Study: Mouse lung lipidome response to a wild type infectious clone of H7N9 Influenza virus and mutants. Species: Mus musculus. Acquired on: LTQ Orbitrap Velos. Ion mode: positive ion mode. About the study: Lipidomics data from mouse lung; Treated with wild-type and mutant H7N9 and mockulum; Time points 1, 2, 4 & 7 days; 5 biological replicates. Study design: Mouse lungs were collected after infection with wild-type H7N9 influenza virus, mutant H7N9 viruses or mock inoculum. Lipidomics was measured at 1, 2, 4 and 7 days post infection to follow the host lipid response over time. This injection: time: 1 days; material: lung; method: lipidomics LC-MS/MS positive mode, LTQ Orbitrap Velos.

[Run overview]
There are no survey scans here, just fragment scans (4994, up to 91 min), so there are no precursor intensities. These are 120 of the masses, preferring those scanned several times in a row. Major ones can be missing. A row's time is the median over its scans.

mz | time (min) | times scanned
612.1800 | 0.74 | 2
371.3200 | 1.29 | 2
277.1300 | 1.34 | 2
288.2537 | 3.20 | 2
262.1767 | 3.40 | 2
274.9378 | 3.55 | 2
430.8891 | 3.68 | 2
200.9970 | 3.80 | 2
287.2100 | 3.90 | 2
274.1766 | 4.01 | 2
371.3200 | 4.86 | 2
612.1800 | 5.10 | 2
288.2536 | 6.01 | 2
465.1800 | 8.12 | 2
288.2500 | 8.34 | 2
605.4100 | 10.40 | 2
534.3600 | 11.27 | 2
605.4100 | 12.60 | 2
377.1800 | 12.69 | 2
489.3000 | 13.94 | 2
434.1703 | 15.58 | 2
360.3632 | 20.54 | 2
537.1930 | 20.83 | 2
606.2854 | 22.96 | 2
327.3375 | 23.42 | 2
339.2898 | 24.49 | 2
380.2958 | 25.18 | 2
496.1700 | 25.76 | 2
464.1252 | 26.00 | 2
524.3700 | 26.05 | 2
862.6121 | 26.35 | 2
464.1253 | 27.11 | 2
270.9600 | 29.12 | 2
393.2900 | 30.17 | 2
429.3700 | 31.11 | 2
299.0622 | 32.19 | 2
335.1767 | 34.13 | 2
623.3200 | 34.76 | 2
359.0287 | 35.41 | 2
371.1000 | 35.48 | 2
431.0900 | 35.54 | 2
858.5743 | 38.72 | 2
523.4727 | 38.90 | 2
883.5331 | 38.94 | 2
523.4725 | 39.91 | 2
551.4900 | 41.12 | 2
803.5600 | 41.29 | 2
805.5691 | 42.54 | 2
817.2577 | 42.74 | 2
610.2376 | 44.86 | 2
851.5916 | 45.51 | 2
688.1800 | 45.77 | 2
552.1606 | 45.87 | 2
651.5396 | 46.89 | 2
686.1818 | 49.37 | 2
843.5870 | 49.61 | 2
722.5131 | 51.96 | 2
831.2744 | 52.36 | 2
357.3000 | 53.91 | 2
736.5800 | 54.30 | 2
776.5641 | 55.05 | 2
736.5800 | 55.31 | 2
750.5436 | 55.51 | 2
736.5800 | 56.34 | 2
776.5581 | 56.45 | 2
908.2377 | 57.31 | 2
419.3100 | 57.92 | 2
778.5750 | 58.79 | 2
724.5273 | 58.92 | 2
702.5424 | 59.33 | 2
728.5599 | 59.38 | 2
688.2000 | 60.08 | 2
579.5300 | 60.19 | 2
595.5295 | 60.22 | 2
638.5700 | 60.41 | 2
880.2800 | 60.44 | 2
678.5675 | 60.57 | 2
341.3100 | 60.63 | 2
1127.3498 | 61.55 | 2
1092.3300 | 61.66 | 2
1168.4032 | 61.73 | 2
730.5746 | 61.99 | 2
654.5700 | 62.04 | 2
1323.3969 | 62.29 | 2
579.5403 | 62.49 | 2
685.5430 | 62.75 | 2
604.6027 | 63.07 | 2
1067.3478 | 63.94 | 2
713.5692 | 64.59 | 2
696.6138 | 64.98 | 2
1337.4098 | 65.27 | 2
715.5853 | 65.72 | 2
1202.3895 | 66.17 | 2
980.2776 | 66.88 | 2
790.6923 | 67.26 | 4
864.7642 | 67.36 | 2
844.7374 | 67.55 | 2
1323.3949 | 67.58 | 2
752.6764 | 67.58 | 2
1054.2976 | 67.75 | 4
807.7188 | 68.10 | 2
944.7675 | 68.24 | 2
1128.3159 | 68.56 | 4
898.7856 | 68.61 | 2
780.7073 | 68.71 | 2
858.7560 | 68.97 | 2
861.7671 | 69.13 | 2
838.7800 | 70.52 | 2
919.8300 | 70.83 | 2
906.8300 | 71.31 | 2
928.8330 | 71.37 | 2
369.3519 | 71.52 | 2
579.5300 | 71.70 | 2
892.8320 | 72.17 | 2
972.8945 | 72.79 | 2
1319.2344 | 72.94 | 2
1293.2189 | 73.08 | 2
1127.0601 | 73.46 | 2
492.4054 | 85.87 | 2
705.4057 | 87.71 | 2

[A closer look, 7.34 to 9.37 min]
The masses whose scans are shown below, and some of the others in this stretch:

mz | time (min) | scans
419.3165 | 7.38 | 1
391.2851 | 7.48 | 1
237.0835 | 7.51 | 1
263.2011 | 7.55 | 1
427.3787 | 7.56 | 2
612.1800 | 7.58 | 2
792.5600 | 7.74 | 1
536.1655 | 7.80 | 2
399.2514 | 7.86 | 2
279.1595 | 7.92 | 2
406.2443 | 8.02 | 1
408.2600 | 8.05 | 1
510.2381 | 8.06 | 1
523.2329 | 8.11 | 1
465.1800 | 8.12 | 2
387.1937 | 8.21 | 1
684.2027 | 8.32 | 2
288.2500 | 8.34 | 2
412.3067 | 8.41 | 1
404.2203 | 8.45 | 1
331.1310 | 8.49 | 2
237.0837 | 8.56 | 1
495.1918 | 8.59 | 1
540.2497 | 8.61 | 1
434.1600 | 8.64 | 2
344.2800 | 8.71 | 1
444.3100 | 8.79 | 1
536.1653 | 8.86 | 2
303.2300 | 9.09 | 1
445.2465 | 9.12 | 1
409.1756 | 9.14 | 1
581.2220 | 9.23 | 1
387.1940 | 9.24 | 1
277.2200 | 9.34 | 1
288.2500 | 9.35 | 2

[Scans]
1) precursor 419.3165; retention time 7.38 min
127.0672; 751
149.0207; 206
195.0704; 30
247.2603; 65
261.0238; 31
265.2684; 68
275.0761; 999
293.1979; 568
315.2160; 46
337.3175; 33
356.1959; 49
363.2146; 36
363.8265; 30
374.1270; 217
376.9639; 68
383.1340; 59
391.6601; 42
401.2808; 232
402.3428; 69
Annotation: Tentative composition C26H43O4+. This scan alone may not settle the call. Much of the strong signal is not assigned to this ion.

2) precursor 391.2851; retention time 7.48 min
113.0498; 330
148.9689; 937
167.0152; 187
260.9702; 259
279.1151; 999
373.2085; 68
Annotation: Tentative composition C24H39O4+. This scan alone may not settle the call. Much of the strong signal is not assigned to this ion.

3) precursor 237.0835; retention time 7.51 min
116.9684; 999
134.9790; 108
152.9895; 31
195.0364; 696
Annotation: Reads as inorganic or metal-containing ion. Estimated probability 0.93.

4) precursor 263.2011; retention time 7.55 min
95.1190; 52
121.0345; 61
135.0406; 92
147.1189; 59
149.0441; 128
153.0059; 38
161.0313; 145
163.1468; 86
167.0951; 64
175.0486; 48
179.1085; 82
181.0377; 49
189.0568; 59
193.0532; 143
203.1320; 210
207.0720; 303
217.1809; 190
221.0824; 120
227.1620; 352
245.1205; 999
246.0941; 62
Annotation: Tentative composition C17H27O2+. This scan alone may not settle the call. Much of the strong signal is not assigned to this ion.

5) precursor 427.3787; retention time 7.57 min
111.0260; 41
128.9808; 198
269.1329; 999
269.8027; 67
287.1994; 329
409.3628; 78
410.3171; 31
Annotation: Ion formula C26H51O4+; adduct and structure open. This scan alone may not settle the call. Much of the strong signal is not assigned to this ion.

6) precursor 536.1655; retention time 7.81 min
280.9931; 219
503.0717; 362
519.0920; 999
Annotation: Reads as siloxane background ion. This scan alone may not settle the call. Estimated probability 0.93.

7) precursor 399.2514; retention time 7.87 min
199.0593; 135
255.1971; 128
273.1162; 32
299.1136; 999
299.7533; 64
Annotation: Ion formula C18H40O7P+; adduct and structure open. This scan alone may not settle the call. Much of the strong signal is not assigned to this ion.

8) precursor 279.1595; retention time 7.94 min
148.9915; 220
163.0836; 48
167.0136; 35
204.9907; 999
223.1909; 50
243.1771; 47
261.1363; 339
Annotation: Ion formula C16H23O4+; adduct and structure open. This scan alone may not settle the call. Much of the strong signal is not assigned to this ion.

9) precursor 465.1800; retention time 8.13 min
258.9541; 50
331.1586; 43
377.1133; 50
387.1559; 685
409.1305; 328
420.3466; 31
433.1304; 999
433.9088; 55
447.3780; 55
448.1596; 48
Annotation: Candidate ion formulas, none certain: C21H29N4O6S+, score 0.22.

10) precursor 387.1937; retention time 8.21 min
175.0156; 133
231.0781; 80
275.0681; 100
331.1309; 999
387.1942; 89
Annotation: Mass differences fit C4H8 to 331.1309. Candidate ion formulas, none certain: C19H32O6P+, score 0.40.

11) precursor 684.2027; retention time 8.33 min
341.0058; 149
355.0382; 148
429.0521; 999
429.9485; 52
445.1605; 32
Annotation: Reads as siloxane background ion. This scan alone may not settle the call. Estimated probability 0.93.

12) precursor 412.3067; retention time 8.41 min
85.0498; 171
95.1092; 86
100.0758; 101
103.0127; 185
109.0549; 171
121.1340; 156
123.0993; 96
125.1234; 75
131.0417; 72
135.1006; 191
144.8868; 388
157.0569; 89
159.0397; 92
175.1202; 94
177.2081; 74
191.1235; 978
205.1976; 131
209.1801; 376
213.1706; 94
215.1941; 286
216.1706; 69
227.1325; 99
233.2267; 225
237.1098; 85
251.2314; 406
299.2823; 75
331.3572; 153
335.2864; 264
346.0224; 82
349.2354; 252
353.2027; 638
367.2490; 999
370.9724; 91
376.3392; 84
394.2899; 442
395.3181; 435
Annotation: Mass differences fit C2H7N to 367.2490. Small ions: 100.0758 C5H10NO+.

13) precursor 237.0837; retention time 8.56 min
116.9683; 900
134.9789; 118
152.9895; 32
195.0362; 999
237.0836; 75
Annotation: Reads as inorganic or metal-containing ion. Estimated probability 0.93.

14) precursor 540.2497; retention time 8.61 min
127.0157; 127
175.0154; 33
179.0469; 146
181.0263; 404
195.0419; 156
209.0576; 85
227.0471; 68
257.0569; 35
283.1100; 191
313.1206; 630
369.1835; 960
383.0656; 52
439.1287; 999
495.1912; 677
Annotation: Mass differences fit C2H7N to 495.1912. Candidate ion formulas, none certain: C23H44NO9P2+, score 0.10.

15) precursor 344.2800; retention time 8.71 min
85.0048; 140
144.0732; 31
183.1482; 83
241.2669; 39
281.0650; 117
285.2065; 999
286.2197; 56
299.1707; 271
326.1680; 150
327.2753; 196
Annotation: Ion formula C19H38NO4+; adduct and structure open. Estimated probability 0.93.

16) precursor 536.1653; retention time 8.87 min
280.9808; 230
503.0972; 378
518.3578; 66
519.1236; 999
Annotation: Reads as siloxane background ion. This scan alone may not settle the call. Estimated probability 0.93.

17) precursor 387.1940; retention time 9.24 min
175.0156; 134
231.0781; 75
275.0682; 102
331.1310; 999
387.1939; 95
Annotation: Mass differences fit C4H8 to 331.1310. Candidate ion formulas, none certain: C19H32O6P+, score 0.18.

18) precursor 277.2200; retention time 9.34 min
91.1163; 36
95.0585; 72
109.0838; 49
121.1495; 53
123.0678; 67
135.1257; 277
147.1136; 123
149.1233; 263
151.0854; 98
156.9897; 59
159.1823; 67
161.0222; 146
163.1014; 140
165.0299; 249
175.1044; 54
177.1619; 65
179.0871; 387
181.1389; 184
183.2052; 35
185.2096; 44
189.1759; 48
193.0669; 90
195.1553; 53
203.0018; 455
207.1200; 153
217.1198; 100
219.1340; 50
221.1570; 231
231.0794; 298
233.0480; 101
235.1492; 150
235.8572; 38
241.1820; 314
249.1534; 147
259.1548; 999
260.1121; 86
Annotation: Mass differences fit C4H8 to 221.1570.

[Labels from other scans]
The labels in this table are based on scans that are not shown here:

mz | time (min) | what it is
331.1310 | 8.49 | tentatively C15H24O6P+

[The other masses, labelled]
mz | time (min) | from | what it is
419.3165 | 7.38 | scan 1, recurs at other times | tentatively C26H43O4+ (the spectrum may be mixed) (perhaps background, or a peak's tail)
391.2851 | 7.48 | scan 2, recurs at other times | tentatively C24H39O4+ (the spectrum may be mixed) (perhaps background, or a peak's tail)
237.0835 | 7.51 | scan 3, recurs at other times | probably an inorganic or metal-containing ion (perhaps background, or a peak's tail)
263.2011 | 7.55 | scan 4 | tentatively C17H27O2+ (the spectrum may be mixed)
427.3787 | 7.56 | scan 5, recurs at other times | probably C26H51O4+ (the spectrum may be mixed) (perhaps background, or a peak's tail)
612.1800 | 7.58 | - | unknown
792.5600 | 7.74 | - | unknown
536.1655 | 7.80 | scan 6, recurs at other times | probably a siloxane background ion (perhaps background, or a peak's tail)
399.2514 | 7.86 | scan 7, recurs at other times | probably C18H40O7P+ (the spectrum may be mixed) (perhaps background, or a peak's tail)
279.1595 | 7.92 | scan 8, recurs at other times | probably C16H23O4+ (the spectrum may be mixed) (perhaps background, or a peak's tail)
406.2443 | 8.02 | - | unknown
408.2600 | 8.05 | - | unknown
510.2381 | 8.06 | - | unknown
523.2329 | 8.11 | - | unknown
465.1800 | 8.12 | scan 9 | unknown
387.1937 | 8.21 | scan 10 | unknown
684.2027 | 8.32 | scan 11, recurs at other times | probably a siloxane background ion (perhaps background, or a peak's tail)
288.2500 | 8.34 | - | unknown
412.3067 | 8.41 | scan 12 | unknown
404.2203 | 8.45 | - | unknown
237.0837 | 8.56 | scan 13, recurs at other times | probably an inorganic or metal-containing ion (perhaps background, or a peak's tail)
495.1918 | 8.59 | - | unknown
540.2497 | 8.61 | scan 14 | unknown
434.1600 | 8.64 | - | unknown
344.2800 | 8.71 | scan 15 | C19H38NO4+
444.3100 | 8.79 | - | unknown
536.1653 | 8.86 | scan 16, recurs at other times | probably a siloxane background ion (perhaps background, or a peak's tail)
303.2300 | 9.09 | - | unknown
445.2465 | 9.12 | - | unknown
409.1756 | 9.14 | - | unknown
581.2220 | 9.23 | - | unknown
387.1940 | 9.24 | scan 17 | unknown
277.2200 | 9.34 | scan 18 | unknown
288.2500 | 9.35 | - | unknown